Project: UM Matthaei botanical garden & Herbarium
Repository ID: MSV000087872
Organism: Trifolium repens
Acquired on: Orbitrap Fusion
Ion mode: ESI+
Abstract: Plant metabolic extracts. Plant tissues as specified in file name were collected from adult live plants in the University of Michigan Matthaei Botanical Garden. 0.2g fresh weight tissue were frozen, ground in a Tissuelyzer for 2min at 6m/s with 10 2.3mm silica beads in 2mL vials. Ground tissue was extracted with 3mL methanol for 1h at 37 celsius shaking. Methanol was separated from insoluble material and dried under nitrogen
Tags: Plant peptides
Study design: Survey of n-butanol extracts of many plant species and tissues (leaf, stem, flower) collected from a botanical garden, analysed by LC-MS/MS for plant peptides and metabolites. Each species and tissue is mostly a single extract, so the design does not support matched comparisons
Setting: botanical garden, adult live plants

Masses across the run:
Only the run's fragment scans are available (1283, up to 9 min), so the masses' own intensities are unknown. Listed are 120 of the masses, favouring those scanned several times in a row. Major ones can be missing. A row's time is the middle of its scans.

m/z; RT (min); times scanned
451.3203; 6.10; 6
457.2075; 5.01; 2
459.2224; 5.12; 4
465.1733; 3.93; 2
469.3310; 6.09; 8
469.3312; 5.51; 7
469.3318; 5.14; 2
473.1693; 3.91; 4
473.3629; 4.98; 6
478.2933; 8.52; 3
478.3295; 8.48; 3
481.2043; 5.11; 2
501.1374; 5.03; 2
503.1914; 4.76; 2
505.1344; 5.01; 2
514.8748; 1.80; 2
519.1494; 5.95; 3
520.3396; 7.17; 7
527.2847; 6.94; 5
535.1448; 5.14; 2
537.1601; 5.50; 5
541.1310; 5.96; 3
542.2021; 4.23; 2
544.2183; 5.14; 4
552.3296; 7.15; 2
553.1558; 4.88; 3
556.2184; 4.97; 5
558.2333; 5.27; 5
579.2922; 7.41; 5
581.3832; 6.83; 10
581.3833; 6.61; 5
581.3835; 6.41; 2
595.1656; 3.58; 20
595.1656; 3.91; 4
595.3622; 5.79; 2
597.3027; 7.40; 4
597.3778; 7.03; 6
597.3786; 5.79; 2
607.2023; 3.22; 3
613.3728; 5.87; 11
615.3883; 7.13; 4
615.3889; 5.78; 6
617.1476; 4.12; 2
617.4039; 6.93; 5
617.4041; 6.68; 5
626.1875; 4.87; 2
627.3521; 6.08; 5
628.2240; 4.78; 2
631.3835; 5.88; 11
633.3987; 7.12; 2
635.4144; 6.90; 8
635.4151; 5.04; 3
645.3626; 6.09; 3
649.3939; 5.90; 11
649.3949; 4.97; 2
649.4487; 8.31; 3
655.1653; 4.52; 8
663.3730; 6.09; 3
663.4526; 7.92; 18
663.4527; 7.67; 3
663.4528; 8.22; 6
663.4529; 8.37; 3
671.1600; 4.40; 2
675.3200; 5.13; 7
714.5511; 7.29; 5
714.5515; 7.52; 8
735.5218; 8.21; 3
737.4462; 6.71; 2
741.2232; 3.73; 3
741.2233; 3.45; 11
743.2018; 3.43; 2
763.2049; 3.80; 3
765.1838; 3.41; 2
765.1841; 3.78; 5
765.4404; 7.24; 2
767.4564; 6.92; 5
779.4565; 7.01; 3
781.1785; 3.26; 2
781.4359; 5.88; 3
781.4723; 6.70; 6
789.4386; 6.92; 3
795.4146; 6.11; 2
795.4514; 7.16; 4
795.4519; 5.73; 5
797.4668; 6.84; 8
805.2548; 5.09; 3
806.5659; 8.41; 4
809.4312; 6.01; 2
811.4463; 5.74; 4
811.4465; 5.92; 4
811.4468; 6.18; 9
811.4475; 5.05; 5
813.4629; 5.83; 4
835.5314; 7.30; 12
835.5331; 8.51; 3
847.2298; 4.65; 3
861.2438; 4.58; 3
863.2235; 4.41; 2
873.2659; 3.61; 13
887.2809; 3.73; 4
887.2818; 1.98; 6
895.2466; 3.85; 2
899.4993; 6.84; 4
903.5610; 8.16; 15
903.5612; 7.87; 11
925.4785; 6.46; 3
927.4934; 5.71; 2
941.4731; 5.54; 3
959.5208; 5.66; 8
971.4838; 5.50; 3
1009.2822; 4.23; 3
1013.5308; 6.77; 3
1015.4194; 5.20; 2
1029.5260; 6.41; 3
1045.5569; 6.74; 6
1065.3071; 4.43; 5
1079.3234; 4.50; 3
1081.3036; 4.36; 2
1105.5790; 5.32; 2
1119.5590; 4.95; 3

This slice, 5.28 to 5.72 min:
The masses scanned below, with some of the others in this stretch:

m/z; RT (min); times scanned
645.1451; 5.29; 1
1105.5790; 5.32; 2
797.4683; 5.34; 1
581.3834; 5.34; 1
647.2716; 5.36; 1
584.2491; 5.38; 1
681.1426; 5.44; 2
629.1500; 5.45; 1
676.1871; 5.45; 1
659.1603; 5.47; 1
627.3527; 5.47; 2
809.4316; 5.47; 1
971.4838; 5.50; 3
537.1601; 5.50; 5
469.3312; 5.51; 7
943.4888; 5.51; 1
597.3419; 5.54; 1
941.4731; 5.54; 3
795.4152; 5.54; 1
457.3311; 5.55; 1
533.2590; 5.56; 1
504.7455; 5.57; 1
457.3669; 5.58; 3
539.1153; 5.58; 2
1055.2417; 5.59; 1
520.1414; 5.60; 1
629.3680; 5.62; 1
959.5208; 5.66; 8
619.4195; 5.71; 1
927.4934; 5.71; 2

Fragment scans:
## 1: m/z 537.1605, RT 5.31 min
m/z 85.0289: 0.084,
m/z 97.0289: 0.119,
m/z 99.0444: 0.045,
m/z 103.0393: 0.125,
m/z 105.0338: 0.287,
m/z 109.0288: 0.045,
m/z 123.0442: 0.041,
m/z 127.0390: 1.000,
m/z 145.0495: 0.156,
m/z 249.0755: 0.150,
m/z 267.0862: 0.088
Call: The ion is C25H29O13+.
Annotated peaks:
- 85.0289: C4H5O2+
- 97.0289: C5H5O2+
- 99.0444: C5H7O2+
- 103.0393: C4H7O3+
- 105.0338: C7H5O+
- 109.0288: C6H5O2+
- 123.0442: C7H7O2+
- 127.0390: C6H7O3+
- 145.0495: C6H9O4+
- 249.0755: C13H13O5+
- 267.0862: C13H15O6+

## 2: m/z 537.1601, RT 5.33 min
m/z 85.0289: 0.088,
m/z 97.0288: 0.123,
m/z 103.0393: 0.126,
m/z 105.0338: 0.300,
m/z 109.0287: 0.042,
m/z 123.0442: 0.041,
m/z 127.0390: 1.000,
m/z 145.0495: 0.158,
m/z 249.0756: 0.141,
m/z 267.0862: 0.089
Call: The ion is C25H29O13+.
Annotated peaks:
- 85.0289: C4H5O2+
- 97.0288: C5H5O2+
- 103.0393: C4H7O3+
- 105.0338: C7H5O+
- 109.0287: C6H5O2+
- 123.0442: C7H7O2+
- 127.0390: C6H7O3+
- 145.0495: C6H9O4+
- 249.0756: C13H13O5+
- 267.0862: C13H15O6+

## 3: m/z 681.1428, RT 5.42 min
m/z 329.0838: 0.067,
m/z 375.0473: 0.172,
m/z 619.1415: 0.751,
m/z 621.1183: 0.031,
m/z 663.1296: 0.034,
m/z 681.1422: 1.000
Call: [M+Na]+ of C31H30O16; a weak lead is Rutarensin, COc1cc2cc(Oc3ccc4ccc(=O)oc4c3)c(=O)oc2cc1OC1OC(COC(=O)CC(C)(O)CC(=O)O)C(O)C(O)C1O or something close to it.
Annotated peaks:
- 329.0838: C12H18NaO9+
- 375.0473: C19H12NaO7+
- 619.1415: C30H28NaO13+ (loss of CH2O3)
- 663.1296: C31H28NaO15+ (loss of H2O)
- 681.1422: C31H30NaO16+ (precursor)

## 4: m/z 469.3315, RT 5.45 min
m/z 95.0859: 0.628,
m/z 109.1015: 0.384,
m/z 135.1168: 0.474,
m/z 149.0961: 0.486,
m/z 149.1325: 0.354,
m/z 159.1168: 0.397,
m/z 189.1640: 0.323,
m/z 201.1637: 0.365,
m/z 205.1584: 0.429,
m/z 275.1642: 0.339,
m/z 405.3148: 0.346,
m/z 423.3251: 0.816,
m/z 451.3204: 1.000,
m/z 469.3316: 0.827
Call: The ion is C30H45O4+. May be an in-source fragment.
Annotated peaks:
- 95.0859: C7H11+
- 109.1015: C8H13+
- 135.1168: C10H15+
- 149.0961: C10H13O+
- 149.1325: C11H17+
- 159.1168: C12H15+
- 189.1640: C14H21+
- 201.1637: C15H21+
- 205.1584: C14H21O+
- 275.1642: C17H23O3+
- 405.3148: C29H41O+ (loss of CH2O2 + H2O)
- 423.3251: C29H43O2+ (loss of CH2O2)
- 451.3204: C30H43O3+ (loss of H2O)
- 469.3316: C30H45O4+ (precursor)

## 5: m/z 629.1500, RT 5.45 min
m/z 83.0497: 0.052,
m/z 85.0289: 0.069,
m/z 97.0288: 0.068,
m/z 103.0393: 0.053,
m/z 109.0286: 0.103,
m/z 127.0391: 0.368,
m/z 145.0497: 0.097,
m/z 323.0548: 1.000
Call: [M+H]+ of C30H28O15; a weak lead is CC(O)(CC(=O)O)CC(=O)OCC1OC(Oc2ccc3cc(Oc4ccc5ccc(=O)oc5c4)c(=O)oc3c2)C(O)C(O)C1O or something close to it.
Annotated peaks:
- 83.0497: C5H7O+
- 85.0289: C4H5O2+
- 97.0288: C5H5O2+
- 103.0393: C4H7O3+
- 109.0286: C6H5O2+
- 127.0391: C6H7O3+
- 145.0497: C6H9O4+
- 323.0548: C18H11O6+

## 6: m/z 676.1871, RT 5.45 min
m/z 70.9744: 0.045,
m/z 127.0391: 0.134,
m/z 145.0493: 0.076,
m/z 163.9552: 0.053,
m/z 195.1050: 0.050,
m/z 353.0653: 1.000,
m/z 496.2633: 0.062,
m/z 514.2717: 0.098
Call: Elutes with scan 3, and the two masses fit one molecule, C31H30O16, as [M+Na]+ there and [M+NH4]+ here. [M+NH4]+ of C31H30O16; a weak lead is Rutarensin, COc1cc2cc(Oc3ccc4ccc(=O)oc4c3)c(=O)oc2cc1OC1OC(COC(=O)CC(C)(O)CC(=O)O)C(O)C(O)C1O or something close to it.
Annotated peaks:
- 127.0391: C6H7O3+
- 145.0493: C6H9O4+
- 353.0653: C19H13O7+

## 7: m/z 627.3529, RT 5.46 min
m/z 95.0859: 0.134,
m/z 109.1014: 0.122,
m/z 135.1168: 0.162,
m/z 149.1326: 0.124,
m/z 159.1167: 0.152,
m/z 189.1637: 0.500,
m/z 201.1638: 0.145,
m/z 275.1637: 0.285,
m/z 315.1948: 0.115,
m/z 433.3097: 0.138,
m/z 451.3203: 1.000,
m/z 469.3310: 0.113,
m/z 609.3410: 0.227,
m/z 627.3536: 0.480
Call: The ion is C36H51O9+.
Annotated peaks:
- 95.0859: C7H11+
- 109.1014: C8H13+
- 135.1168: C10H15+
- 149.1326: C11H17+
- 159.1167: C12H15+
- 189.1637: C14H21+
- 201.1638: C15H21+
- 275.1637: C17H23O3+
- 315.1948: C20H27O3+
- 433.3097: C30H41O2+
- 451.3203: C30H43O3+
- 469.3310: C30H45O4+
- 609.3410: C36H49O8+ (loss of H2O)
- 627.3536: C36H51O9+ (precursor)

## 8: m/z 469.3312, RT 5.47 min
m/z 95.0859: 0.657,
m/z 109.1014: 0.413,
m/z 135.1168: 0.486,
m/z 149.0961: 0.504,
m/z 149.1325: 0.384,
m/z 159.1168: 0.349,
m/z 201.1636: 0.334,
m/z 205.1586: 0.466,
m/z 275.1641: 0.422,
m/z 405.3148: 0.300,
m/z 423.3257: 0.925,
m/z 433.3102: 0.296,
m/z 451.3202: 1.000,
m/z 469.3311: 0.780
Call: The ion is C30H45O4+. May be an in-source fragment.
Annotated peaks:
- 95.0859: C7H11+
- 109.1014: C8H13+
- 135.1168: C10H15+
- 149.0961: C10H13O+
- 149.1325: C11H17+
- 159.1168: C12H15+
- 201.1636: C15H21+
- 205.1586: C14H21O+
- 275.1641: C17H23O3+
- 405.3148: C29H41O+ (loss of CH2O2 + H2O)
- 423.3257: C29H43O2+ (loss of CH2O2)
- 433.3102: C30H41O2+ (loss of 2 H2O)
- 451.3202: C30H43O3+ (loss of H2O)
- 469.3311: C30H45O4+ (precursor)

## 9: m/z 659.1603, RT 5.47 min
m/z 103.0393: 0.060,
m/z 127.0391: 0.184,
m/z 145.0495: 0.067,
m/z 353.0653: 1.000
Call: Elutes with scan 3, and together they fit one molecule, C31H30O16, as [M+Na]+ there and [M+H]+ here. [M+H]+, C31H30O16, COc1cc2cc(Oc3ccc4ccc(=O)oc4c3)c(=O)oc2cc1OC1OC(COC(=O)CC(C)(O)CC(=O)O)C(O)C(O)C1O, Rutarensin [level 2] A positional isomer or stereoisomer could give the same spectrum.
Annotated peaks:
- 103.0393: C4H7O3+
- 127.0391: C6H7O3+
- 145.0495: C6H9O4+
- 353.0653: C19H13O7+

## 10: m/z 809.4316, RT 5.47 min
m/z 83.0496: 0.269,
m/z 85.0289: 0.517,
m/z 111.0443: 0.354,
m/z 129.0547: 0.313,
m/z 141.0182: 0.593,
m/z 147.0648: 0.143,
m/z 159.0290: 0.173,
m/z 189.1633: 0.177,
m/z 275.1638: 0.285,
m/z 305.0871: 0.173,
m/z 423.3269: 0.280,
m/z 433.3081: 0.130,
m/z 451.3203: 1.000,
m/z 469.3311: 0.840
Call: C42H65O15+; most likely C42H64O15 as [M+H]+. No structure assigned.
Annotated peaks:
- 83.0496: C5H7O+
- 85.0289: C4H5O2+
- 111.0443: C6H7O2+
- 129.0547: C6H9O3+
- 141.0182: C6H5O4+
- 147.0648: C6H11O4+
- 159.0290: C6H7O5+
- 189.1633: C14H21+
- 275.1638: C17H23O3+
- 305.0871: C12H17O9+
- 423.3269: C29H43O2+
- 451.3203: C30H43O3+
- 469.3311: C30H45O4+

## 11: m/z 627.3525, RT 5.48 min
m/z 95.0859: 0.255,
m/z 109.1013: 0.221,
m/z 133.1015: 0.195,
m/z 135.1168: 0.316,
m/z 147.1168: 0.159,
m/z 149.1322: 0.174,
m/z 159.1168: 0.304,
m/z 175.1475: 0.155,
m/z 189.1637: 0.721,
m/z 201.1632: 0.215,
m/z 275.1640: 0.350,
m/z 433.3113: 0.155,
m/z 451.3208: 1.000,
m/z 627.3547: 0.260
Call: The ion is C36H51O9+.
Annotated peaks:
- 95.0859: C7H11+
- 109.1013: C8H13+
- 133.1015: C10H13+
- 135.1168: C10H15+
- 147.1168: C11H15+
- 149.1322: C11H17+
- 159.1168: C12H15+
- 175.1475: C13H19+
- 189.1637: C14H21+
- 201.1632: C15H21+
- 275.1640: C17H23O3+
- 433.3113: C30H41O2+
- 451.3208: C30H43O3+
- 627.3547: C36H51O9+ (precursor)

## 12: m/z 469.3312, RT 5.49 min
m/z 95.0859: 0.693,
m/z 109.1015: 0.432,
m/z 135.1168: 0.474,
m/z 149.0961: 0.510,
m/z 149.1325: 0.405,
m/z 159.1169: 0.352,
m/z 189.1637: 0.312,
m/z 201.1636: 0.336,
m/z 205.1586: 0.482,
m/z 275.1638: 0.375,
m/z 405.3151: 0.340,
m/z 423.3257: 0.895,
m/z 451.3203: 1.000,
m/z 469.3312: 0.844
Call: The ion is C30H45O4+. May be an in-source fragment.
Annotated peaks:
- 95.0859: C7H11+
- 109.1015: C8H13+
- 135.1168: C10H15+
- 149.0961: C10H13O+
- 149.1325: C11H17+
- 159.1169: C12H15+
- 189.1637: C14H21+
- 201.1636: C15H21+
- 205.1586: C14H21O+
- 275.1638: C17H23O3+
- 405.3151: C29H41O+ (loss of CH2O2 + H2O)
- 423.3257: C29H43O2+ (loss of CH2O2)
- 451.3203: C30H43O3+ (loss of H2O)
- 469.3312: C30H45O4+ (precursor)

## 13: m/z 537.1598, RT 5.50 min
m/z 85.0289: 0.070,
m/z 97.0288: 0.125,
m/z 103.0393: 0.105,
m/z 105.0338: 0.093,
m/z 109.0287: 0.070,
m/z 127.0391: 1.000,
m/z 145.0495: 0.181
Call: The ion is C25H29O13+. Class: Benzene and substituted derivatives.
Annotated peaks:
- 85.0289: C4H5O2+
- 97.0288: C5H5O2+
- 103.0393: C4H7O3+
- 105.0338: C7H5O+
- 109.0287: C6H5O2+
- 127.0391: C6H7O3+
- 145.0495: C6H9O4+

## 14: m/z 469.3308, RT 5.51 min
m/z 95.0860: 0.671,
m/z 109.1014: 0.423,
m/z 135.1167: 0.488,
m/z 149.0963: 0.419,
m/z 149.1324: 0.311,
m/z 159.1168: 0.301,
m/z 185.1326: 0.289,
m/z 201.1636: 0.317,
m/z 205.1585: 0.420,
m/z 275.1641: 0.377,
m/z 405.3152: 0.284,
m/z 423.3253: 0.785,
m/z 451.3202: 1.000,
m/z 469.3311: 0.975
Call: The ion is C30H45O4+. May be an in-source fragment.
Annotated peaks:
- 95.0860: C7H11+
- 109.1014: C8H13+
- 135.1167: C10H15+
- 149.0963: C10H13O+
- 149.1324: C11H17+
- 159.1168: C12H15+
- 185.1326: C14H17+
- 201.1636: C15H21+
- 205.1585: C14H21O+
- 275.1641: C17H23O3+
- 405.3152: C29H41O+ (loss of CH2O2 + H2O)
- 423.3253: C29H43O2+ (loss of CH2O2)
- 451.3202: C30H43O3+ (loss of H2O)
- 469.3311: C30H45O4+ (precursor)

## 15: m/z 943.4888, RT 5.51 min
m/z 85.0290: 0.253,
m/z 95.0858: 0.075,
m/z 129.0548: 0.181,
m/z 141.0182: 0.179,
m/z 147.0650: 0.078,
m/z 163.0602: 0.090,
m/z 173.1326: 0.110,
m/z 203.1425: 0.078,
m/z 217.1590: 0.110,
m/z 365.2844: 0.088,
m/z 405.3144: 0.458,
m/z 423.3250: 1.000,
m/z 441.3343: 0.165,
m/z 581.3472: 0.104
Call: C47H75O19+; most likely C47H74O19 as [M+H]+. No structure assigned.
Annotated peaks:
- 85.0290: C4H5O2+
- 95.0858: C7H11+
- 129.0548: C6H9O3+
- 141.0182: C6H5O4+
- 147.0650: C6H11O4+
- 163.0602: C6H11O5+
- 173.1326: C13H17+
- 203.1425: C14H19O+
- 217.1590: C15H21O+
- 365.2844: C26H37O+
- 405.3144: C29H41O+
- 423.3250: C29H43O2+
- 581.3472: C35H49O7+

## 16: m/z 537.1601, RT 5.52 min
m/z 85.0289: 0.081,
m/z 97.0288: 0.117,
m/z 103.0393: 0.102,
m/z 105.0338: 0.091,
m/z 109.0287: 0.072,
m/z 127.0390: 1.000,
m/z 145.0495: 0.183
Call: The ion is C25H29O13+.
Annotated peaks:
- 85.0289: C4H5O2+
- 97.0288: C5H5O2+
- 103.0393: C4H7O3+
- 105.0338: C7H5O+
- 109.0287: C6H5O2+
- 127.0390: C6H7O3+
- 145.0495: C6H9O4+

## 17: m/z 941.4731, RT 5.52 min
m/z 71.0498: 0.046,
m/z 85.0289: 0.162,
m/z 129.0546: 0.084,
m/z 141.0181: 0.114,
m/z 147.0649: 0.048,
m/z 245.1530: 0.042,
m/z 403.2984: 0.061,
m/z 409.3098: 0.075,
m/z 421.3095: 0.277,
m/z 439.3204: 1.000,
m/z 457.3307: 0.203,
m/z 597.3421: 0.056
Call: C47H73O19+; most likely C47H72O19 as [M+H]+. No structure assigned.
Possible structures for C47H72O19 [M+H]+ (probability):
- CC1OC(OC2C(O)C(C(=O)O)OC(OC3CCC4(C)C(CCC5(C)C4CC=C4C6CC(C)(C)C(O)CC6C(=O)CC45C)C3(C)C=O)C2OC2OC(CO)C(O)C(O)C2O)C(O)C(O)C1O, p=0.13
- not listed, p=0.87
Annotated peaks:
- 71.0498: C4H7O+
- 85.0289: C4H5O2+
- 129.0546: C6H9O3+
- 141.0181: C6H5O4+
- 147.0649: C6H11O4+
- 245.1530: C16H21O2+
- 403.2984: C29H39O+
- 409.3098: C28H41O2+
- 421.3095: C29H41O2+
- 439.3204: C29H43O3+
- 457.3307: C29H45O4+
- 597.3421: C35H49O8+

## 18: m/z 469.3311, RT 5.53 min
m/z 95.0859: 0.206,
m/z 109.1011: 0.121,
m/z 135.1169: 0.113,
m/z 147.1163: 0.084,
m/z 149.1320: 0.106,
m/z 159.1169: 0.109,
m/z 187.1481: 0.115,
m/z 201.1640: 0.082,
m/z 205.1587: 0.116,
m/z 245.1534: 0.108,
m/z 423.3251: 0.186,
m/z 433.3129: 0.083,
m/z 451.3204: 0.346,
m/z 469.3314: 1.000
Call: The ion is C30H45O4+. May be an in-source fragment.
Annotated peaks:
- 95.0859: C7H11+
- 109.1011: C8H13+
- 135.1169: C10H15+
- 147.1163: C11H15+
- 149.1320: C11H17+
- 159.1169: C12H15+
- 187.1481: C14H19+
- 201.1640: C15H21+
- 205.1587: C14H21O+
- 245.1534: C16H21O2+
- 423.3251: C29H43O2+ (loss of CH2O2)
- 433.3129: C30H41O2+ (loss of 2 H2O)
- 451.3204: C30H43O3+ (loss of H2O)
- 469.3314: C30H45O4+ (precursor)

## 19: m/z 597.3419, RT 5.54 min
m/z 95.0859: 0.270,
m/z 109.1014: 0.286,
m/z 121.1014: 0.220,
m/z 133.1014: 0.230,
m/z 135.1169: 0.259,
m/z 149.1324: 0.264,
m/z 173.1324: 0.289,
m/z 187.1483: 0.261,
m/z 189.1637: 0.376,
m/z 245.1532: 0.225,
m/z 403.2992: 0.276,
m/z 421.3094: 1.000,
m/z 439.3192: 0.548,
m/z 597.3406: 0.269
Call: Best ion formula, uncertain: C35H49O8+.
Annotated peaks:
- 95.0859: C7H11+
- 109.1014: C8H13+
- 121.1014: C9H13+
- 133.1014: C10H13+
- 135.1169: C10H15+
- 149.1324: C11H17+
- 173.1324: C13H17+
- 187.1483: C14H19+
- 189.1637: C14H21+
- 245.1532: C16H21O2+
- 403.2992: C29H39O+
- 421.3094: C29H41O2+
- 439.3192: C29H43O3+
- 597.3406: C35H49O8+ (precursor)

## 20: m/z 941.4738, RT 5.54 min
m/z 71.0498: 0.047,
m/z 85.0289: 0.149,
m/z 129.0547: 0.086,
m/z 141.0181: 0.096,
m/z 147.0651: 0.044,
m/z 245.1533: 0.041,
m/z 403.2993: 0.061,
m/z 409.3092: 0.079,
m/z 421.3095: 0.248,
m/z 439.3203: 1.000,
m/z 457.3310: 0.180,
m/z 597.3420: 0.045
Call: C47H73O19+; most likely C47H72O19 as [M+H]+. No structure assigned.
Possible structures for C47H72O19 [M+H]+ (probability):
- CC1OC(OC2C(O)C(C(=O)O)OC(OC3CCC4(C)C(CCC5(C)C4CC=C4C6CC(C)(C)C(O)CC6C(=O)CC45C)C3(C)C=O)C2OC2OC(CO)C(O)C(O)C2O)C(O)C(O)C1O, p=0.13
- not listed, p=0.87
Annotated peaks:
- 71.0498: C4H7O+
- 85.0289: C4H5O2+
- 129.0547: C6H9O3+
- 141.0181: C6H5O4+
- 147.0651: C6H11O4+
- 245.1533: C16H21O2+
- 403.2993: C29H39O+
- 409.3092: C28H41O2+
- 421.3095: C29H41O2+
- 439.3203: C29H43O3+
- 457.3310: C29H45O4+
- 597.3420: C35H49O8+

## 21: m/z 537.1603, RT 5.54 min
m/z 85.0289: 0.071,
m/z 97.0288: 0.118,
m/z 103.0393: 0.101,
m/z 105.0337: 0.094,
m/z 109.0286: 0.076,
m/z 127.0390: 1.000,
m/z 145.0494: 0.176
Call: The ion is C25H29O13+.
Annotated peaks:
- 85.0289: C4H5O2+
- 97.0288: C5H5O2+
- 103.0393: C4H7O3+
- 105.0337: C7H5O+
- 109.0286: C6H5O2+
- 127.0390: C6H7O3+
- 145.0494: C6H9O4+

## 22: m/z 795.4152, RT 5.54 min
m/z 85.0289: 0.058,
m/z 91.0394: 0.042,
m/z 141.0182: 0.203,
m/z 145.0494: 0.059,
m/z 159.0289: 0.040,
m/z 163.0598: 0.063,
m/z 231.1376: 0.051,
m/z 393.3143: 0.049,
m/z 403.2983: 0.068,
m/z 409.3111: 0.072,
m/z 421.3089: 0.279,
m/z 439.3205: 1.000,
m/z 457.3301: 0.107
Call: C41H63O15+; most likely C41H62O15 as [M+H]+. No structure assigned.
Possible structures for C41H62O15 [M+H]+ (probability):
- CC=C(C(=O)CC(C)C1=C(O)C(=O)C2C3CCC4CC(OC5OC(C(=O)O)C(O)C(O)C5OC5OC(CO)C(O)C(O)C5O)CCC4(C)C3CCC12C)C(C)C, p=0.14
- not listed, p=0.86
Annotated peaks:
- 85.0289: C4H5O2+
- 91.0394: C3H7O3+
- 141.0182: C6H5O4+
- 145.0494: C6H9O4+
- 159.0289: C6H7O5+
- 163.0598: C6H11O5+
- 231.1376: C15H19O2+
- 393.3143: C28H41O+
- 403.2983: C29H39O+
- 409.3111: C28H41O2+
- 421.3089: C29H41O2+
- 439.3205: C29H43O3+
- 457.3301: C29H45O4+

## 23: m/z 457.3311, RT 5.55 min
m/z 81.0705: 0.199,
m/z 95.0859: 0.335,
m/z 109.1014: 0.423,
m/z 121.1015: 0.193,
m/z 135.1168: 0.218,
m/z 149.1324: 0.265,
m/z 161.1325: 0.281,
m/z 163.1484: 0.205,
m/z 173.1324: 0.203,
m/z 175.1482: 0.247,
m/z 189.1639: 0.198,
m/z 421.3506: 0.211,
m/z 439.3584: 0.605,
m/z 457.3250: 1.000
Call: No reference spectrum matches. No formula scored well. Low-mass fragments fit 173.1324 C13H17+, 163.1484 C12H19+, 161.1325 C12H17+, 149.1324 C11H17+, 135.1168 C10H15+, 121.1015 C9H13+, 109.1014 C8H13+, 95.0859 C7H11+, 81.0705 C6H9+.

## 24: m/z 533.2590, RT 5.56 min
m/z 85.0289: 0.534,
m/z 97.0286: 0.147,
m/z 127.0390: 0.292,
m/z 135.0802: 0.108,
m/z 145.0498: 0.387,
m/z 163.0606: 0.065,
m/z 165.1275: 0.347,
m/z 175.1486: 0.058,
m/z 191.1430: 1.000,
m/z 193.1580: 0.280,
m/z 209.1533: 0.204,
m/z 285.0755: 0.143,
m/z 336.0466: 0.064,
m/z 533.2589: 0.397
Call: The ion is C25H41O12+.
Annotated peaks:
- 85.0289: C4H5O2+
- 97.0286: C5H5O2+
- 127.0390: C6H7O3+
- 135.0802: C9H11O+
- 145.0498: C6H9O4+
- 163.0606: C6H11O5+
- 165.1275: C11H17O+
- 175.1486: C13H19+
- 191.1430: C13H19O+
- 193.1580: C13H21O+
- 209.1533: C13H21O2+
- 285.0755: C16H13O5+
- 533.2589: C25H41O12+ (precursor)

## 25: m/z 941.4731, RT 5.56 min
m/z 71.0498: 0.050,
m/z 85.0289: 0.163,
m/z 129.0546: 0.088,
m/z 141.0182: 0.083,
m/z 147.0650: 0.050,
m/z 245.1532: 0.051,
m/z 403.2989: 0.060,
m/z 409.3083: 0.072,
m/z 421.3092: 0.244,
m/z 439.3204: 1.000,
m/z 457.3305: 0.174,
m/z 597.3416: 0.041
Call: C47H73O19+; most likely C47H72O19 as [M+H]+. No structure assigned.
Possible structures for C47H72O19 [M+H]+ (probability):
- CC1OC(OC2C(O)C(C(=O)O)OC(OC3CCC4(C)C(CCC5(C)C4CC=C4C6CC(C)(C)C(O)CC6C(=O)CC45C)C3(C)C=O)C2OC2OC(CO)C(O)C(O)C2O)C(O)C(O)C1O, p=0.13
- not listed, p=0.87
Annotated peaks:
- 71.0498: C4H7O+
- 85.0289: C4H5O2+
- 129.0546: C6H9O3+
- 141.0182: C6H5O4+
- 147.0650: C6H11O4+
- 245.1532: C16H21O2+
- 403.2989: C29H39O+
- 421.3092: C29H41O2+
- 439.3204: C29H43O3+
- 457.3305: C29H45O4+
- 597.3416: C35H49O8+

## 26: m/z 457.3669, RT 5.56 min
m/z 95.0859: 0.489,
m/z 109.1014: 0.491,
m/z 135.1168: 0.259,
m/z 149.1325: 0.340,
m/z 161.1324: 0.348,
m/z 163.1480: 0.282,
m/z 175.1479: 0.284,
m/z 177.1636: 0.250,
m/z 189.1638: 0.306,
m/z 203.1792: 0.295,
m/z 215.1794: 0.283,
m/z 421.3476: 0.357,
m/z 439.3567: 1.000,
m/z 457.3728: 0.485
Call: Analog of Soyaspongenol C (CC1(C)C=CC2(C)CCC3(C)C(=CCC4C5(C)CCC(O)C(C)(CO)C5CCC43C)C2C1); mass difference +15.9949, +O. Formula C30H48O3, [M+H]+. The link is tentative.
Annotated peaks:
- 95.0859: C7H11+
- 109.1014: C8H13+
- 135.1168: C10H15+
- 149.1325: C11H17+
- 161.1324: C12H17+
- 163.1480: C12H19+
- 175.1479: C13H19+
- 177.1636: C13H21+
- 189.1638: C14H21+
- 203.1792: C15H23+
- 215.1794: C16H23+
- 439.3567: C30H47O2+ (loss of H2O)
- 457.3728: C30H49O3+ (precursor)

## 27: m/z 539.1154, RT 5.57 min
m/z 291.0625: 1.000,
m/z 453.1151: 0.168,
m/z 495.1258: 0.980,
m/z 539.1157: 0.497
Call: [M+Na]+ of C25H24O12; a weak lead is 6'-Malonyl Ononin, COc1ccc(-c2coc3cc(OC4OC(COC(=O)CC(=O)O)C(O)C(O)C4O)ccc3c2=O)cc1 or something close to it.
Annotated peaks:
- 291.0625: C16H12NaO4+
- 453.1151: C22H22NaO9+ (loss of C3H2O3)
- 495.1258: C24H24NaO10+ (loss of CO2)
- 539.1157: C25H24NaO12+ (precursor)

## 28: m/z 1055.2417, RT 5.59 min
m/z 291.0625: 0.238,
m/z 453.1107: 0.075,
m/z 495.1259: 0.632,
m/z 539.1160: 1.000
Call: Appears at about the same time as scan 27, and together they fit one molecule, C25H24O12, as [M+Na]+ there and [2M+Na]+ here. So this ion is probably C50H48NaO24+.

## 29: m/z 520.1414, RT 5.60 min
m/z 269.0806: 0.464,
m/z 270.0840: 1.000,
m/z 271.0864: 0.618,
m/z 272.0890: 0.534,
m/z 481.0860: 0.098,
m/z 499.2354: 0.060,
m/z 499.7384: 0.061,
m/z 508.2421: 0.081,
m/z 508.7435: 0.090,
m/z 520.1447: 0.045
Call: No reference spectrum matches. Candidate ion formulas, none certain: C19H26N3O14+ 0.09.

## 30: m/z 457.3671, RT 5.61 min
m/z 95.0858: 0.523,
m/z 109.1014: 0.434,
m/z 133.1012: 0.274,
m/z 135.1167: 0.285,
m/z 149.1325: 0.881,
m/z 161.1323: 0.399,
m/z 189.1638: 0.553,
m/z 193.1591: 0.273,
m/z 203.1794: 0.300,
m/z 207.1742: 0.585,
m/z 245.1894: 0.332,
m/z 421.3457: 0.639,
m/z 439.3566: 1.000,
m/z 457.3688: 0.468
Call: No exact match. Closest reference: Protopanaxadiol, CC(C)=CCCC(C)(O)C1CCC2(C)C1C(O)CC1C3(C)CCC(O)C(C)(C)C3CCC12C ([M+H-H2O]+ 443.3884), shifted by +13.9793 (+O -H2). That gives C30H49O3+. Treat the relationship as a lead only.
Annotated peaks:
- 95.0858: C7H11+
- 109.1014: C8H13+
- 133.1012: C10H13+
- 135.1167: C10H15+
- 149.1325: C11H17+
- 161.1323: C12H17+
- 189.1638: C14H21+
- 203.1794: C15H23+
- 207.1742: C14H23O+
- 245.1894: C17H25O+
- 421.3457: C30H45O+ (loss of 2 H2O)
- 439.3566: C30H47O2+ (loss of H2O)
- 457.3688: C30H49O3+ (precursor)

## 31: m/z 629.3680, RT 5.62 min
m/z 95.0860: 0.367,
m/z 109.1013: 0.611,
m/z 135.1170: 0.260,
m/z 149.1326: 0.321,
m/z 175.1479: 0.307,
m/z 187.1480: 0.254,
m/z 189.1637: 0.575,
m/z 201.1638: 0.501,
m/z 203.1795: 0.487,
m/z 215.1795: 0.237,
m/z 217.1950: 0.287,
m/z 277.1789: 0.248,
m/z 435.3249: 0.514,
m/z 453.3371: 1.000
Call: The ion is C36H53O9+.
Annotated peaks:
- 95.0860: C7H11+
- 109.1013: C8H13+
- 135.1170: C10H15+
- 149.1326: C11H17+
- 175.1479: C13H19+
- 187.1480: C14H19+
- 189.1637: C14H21+
- 201.1638: C15H21+
- 203.1795: C15H23+
- 215.1795: C16H23+
- 217.1950: C16H25+
- 277.1789: C17H25O3+
- 435.3249: C30H43O2+
- 453.3371: C30H45O3+

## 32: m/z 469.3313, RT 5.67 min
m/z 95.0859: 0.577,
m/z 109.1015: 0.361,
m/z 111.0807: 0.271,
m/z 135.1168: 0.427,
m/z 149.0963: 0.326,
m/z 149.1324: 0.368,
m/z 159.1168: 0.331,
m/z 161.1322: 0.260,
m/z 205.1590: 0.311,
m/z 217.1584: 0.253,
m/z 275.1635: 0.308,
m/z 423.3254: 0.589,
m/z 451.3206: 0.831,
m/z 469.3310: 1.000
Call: The ion is C30H45O4+. May be an in-source fragment.
Annotated peaks:
- 95.0859: C7H11+
- 109.1015: C8H13+
- 111.0807: C7H11O+
- 135.1168: C10H15+
- 149.0963: C10H13O+
- 149.1324: C11H17+
- 159.1168: C12H15+
- 161.1322: C12H17+
- 205.1590: C14H21O+
- 217.1584: C15H21O+
- 275.1635: C17H23O3+
- 423.3254: C29H43O2+ (loss of CH2O2)
- 451.3206: C30H43O3+ (loss of H2O)
- 469.3310: C30H45O4+ (precursor)

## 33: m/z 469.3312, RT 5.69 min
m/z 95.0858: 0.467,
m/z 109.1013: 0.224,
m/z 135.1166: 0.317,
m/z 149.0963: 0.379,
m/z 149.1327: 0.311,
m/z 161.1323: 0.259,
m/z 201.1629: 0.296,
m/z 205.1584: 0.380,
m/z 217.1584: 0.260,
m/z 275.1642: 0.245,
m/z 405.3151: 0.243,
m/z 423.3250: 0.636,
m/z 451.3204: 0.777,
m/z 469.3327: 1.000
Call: The ion is C30H45O4+. Class: Prenol lipids. May be an in-source fragment.
Annotated peaks:
- 95.0858: C7H11+
- 109.1013: C8H13+
- 135.1166: C10H15+
- 149.0963: C10H13O+
- 149.1327: C11H17+
- 161.1323: C12H17+
- 205.1584: C14H21O+
- 217.1584: C15H21O+
- 275.1642: C17H23O3+
- 405.3151: C29H41O+ (loss of CH2O2 + H2O)
- 423.3250: C29H43O2+ (loss of CH2O2)
- 451.3204: C30H43O3+ (loss of H2O)
- 469.3327: C30H45O4+ (precursor)

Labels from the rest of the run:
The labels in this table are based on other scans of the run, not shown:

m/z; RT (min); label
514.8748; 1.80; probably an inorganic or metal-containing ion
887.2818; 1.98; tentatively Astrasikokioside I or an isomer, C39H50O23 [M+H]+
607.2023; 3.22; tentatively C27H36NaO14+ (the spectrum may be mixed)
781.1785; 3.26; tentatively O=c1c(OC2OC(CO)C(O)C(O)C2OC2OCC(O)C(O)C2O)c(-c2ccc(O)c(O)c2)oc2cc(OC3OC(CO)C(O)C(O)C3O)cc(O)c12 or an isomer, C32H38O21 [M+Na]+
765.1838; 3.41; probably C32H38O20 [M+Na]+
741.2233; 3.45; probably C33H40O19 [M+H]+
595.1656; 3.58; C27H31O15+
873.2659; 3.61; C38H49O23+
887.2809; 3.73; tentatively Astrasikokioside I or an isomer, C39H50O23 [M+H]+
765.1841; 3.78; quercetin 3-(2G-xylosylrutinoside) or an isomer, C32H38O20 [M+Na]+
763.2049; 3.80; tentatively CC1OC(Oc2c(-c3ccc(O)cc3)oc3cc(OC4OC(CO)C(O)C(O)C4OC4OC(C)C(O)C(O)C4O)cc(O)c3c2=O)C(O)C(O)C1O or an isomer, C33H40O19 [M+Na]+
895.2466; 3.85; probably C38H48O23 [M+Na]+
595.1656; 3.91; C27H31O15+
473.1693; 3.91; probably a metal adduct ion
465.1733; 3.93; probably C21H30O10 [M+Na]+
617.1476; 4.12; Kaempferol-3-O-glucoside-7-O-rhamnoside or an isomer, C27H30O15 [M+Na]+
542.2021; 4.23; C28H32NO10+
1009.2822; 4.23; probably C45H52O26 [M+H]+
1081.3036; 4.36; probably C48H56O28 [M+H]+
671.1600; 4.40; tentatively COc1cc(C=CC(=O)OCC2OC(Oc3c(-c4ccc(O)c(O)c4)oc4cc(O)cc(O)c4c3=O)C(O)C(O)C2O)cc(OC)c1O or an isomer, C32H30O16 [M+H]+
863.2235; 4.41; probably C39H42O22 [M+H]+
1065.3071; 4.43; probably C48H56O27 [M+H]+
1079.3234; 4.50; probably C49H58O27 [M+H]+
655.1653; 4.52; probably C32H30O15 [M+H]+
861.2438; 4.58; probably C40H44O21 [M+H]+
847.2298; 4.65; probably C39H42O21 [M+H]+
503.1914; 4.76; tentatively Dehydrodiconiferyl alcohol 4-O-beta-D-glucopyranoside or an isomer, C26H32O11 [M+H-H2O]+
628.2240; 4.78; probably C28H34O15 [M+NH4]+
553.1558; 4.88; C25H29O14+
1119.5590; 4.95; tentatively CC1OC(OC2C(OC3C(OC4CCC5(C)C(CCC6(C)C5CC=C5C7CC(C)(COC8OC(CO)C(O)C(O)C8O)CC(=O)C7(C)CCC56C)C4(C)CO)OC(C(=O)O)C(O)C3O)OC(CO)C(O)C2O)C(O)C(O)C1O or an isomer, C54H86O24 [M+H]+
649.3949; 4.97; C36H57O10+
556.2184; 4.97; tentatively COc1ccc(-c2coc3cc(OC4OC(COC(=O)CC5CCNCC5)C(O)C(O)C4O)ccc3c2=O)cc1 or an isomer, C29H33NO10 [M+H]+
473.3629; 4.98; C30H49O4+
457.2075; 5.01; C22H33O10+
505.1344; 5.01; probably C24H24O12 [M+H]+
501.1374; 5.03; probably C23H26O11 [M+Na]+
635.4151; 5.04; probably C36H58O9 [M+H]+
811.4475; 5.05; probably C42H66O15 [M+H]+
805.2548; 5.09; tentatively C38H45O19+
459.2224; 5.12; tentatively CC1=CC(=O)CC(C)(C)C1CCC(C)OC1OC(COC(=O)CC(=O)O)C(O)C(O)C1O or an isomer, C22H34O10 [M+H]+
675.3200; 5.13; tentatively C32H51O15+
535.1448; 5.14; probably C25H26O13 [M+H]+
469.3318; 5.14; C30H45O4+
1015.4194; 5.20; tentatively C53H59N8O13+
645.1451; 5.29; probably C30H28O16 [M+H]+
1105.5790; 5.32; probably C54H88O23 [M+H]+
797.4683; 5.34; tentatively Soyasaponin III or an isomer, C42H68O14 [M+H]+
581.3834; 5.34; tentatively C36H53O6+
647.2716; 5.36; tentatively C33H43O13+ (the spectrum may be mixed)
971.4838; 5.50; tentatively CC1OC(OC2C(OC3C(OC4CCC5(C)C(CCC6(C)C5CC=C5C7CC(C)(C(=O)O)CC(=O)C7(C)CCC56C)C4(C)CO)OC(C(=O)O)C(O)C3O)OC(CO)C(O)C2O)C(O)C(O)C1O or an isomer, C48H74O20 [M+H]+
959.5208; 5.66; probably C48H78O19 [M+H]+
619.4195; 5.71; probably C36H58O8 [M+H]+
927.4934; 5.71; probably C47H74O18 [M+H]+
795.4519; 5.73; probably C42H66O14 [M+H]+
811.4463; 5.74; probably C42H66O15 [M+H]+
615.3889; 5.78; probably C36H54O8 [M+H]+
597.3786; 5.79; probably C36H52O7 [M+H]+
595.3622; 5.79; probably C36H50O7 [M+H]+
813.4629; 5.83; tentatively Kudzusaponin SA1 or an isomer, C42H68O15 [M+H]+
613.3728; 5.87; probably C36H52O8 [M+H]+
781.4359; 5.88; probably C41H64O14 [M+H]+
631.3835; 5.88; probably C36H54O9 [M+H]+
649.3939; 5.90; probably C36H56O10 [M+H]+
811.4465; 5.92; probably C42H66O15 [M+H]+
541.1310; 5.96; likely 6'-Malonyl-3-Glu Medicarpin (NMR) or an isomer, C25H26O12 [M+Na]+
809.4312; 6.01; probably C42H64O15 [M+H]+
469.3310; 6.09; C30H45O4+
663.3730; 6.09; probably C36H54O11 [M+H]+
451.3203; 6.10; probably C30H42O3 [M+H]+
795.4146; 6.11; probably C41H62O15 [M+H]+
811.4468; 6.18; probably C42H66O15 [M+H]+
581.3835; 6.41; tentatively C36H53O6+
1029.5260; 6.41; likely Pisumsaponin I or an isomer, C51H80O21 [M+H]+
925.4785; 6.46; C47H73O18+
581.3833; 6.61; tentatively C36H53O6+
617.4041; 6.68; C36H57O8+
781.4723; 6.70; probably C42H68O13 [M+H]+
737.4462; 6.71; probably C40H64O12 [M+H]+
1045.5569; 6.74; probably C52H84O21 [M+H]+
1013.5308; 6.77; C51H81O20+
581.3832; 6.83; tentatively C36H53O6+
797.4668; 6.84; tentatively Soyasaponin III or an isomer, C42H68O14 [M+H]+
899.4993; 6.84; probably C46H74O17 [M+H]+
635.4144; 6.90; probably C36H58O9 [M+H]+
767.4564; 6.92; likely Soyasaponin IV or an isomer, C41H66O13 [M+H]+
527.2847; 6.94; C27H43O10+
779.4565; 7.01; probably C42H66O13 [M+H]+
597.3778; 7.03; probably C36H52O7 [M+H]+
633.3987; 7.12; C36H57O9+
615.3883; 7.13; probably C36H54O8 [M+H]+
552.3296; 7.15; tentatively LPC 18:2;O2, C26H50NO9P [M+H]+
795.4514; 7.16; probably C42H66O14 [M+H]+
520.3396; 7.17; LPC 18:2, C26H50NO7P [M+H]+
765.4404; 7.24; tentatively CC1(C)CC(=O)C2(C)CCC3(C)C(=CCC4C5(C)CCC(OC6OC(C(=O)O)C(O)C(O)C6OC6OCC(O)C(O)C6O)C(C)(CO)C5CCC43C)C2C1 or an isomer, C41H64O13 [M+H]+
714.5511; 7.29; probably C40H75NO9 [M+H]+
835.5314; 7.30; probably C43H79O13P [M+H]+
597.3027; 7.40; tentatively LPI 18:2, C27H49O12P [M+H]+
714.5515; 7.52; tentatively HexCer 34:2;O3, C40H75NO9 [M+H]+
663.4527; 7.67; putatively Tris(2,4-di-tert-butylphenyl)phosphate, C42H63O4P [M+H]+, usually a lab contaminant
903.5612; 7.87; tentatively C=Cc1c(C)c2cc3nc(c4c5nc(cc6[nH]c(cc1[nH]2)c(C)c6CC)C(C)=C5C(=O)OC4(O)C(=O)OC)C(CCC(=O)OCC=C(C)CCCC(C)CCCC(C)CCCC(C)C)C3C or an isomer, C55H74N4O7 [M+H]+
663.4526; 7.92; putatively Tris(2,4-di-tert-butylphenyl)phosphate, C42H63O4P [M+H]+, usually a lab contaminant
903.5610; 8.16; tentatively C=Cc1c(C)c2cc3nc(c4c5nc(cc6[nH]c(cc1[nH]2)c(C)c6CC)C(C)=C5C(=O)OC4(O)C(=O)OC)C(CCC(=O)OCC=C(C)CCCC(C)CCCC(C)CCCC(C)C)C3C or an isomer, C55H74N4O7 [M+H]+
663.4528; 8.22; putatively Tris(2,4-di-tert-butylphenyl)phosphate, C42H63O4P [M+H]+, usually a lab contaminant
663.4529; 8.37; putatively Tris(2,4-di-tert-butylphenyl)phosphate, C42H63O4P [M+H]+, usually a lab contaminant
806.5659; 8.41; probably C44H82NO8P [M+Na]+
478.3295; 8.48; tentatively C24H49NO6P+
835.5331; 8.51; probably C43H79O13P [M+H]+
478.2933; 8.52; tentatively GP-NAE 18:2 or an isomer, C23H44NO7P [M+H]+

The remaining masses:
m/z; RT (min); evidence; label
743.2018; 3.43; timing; probably [M+H]+ of the molecule that gives 765.1838 (C32H38O20)
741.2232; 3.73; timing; probably [M+H]+ of the molecule that gives 763.2049 (C33H40O19)
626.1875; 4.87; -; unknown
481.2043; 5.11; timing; probably [M+Na]+ of the molecule that gives 459.2224 (C22H34O10)
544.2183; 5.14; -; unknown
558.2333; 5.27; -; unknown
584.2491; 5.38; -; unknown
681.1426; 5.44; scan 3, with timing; probably [M+Na]+ of the molecule that gives 659.1603 (putatively Rutarensin or an isomer)
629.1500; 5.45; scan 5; tentatively CC(O)(CC(=O)O)CC(=O)OCC1OC(Oc2ccc3cc(Oc4ccc5ccc(=O)oc5c4)c(=O)oc3c2)C(O)C(O)C1O or an isomer, C30H28O15 [M+H]+
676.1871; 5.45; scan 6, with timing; probably [M+NH4]+ of the molecule that gives 659.1603 (putatively Rutarensin or an isomer)
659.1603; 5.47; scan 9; putatively Rutarensin or an isomer, C31H30O16 [M+H]+
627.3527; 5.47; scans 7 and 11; C36H51O9+
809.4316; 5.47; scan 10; probably C42H64O15 [M+H]+
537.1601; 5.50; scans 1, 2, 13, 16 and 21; C25H29O13+
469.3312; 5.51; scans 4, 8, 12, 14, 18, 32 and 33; C30H45O4+
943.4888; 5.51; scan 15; probably C47H74O19 [M+H]+
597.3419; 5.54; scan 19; tentatively C35H49O8+
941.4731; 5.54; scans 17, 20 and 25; probably C47H72O19 [M+H]+
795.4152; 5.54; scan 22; probably C41H62O15 [M+H]+
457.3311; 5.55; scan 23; unknown
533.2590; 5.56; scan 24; C25H41O12+
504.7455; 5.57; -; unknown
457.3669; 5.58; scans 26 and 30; probably C30H48O3 [M+H]+
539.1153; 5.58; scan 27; tentatively 6'-Malonyl Ononin or an isomer, C25H24O12 [M+Na]+
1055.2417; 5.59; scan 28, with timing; probably [2M+Na]+ of the molecule that gives 539.1153 (tentatively 6'-Malonyl Ononin or an isomer)
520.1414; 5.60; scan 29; unknown
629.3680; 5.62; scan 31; C36H53O9+
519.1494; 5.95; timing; probably [M+H]+ of the molecule that gives 541.1310 (likely 6'-Malonyl-3-Glu Medicarpin (NMR) or an isomer)
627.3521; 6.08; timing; probably [M+H-2H2O]+ of the molecule that gives 663.3730 (C36H54O11)
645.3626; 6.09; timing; probably [M+H-H2O]+ of the molecule that gives 663.3730 (C36H54O11)
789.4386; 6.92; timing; probably [M+Na]+ of the molecule that gives 767.4564 (likely Soyasaponin IV or an isomer)
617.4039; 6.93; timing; probably [M+H-H2O]+ of the molecule that gives 635.4144 (C36H58O9)
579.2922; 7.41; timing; probably [M+H-H2O]+ of the molecule that gives 597.3027 (tentatively LPI 18:2)
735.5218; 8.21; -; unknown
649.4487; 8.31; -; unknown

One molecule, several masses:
- At 3.41 min, 2 masses probably come from one molecule, C32H38O20: 765.1838 [M+Na]+ and 743.2018 [M+H]+.
- At 3.80 min, 2 masses probably come from one molecule, tentatively CC1OC(Oc2c(-c3ccc(O)cc3)oc3cc(OC4OC(CO)C(O)C(O)C4OC4OC(C)C(O)C(O)C4O)cc(O)c3c2=O)C(O)C(O)C1O or an isomer (C33H40O19): 763.2049 [M+Na]+ and 741.2232 [M+H]+.
- At 5.12 min, 2 masses probably come from one molecule, tentatively CC1=CC(=O)CC(C)(C)C1CCC(C)OC1OC(COC(=O)CC(=O)O)C(O)C(O)C1O or an isomer (C22H34O10): 459.2224 [M+H]+ and 481.2043 [M+Na]+.
- At 5.47 min, 3 masses probably come from one molecule, putatively Rutarensin or an isomer (C31H30O16): 659.1603 [M+H]+, 681.1426 [M+Na]+ and 676.1871 [M+NH4]+.
- At 5.58 min, 2 masses probably come from one molecule, tentatively 6'-Malonyl Ononin or an isomer (C25H24O12): 539.1153 [M+Na]+ and 1055.2417 [2M+Na]+.
- At 5.96 min, 2 masses probably come from one molecule, likely 6'-Malonyl-3-Glu Medicarpin (NMR) or an isomer (C25H26O12): 541.1310 [M+Na]+ and 519.1494 [M+H]+.
- At 6.09 min, 3 masses probably come from one molecule, C36H54O11: 663.3730 [M+H]+, 645.3626 [M+H-H2O]+ and 627.3521 [M+H-2H2O]+.
- At 6.90 min, 2 masses probably come from one molecule, C36H58O9: 635.4144 [M+H]+ and 617.4039 [M+H-H2O]+.
- At 6.92 min, 2 masses probably come from one molecule, likely Soyasaponin IV or an isomer (C41H66O13): 767.4564 [M+H]+ and 789.4386 [M+Na]+.
- At 7.40 min, 2 masses probably come from one molecule, tentatively LPI 18:2 (C27H49O12P): 597.3027 [M+H]+ and 579.2922 [M+H-H2O]+.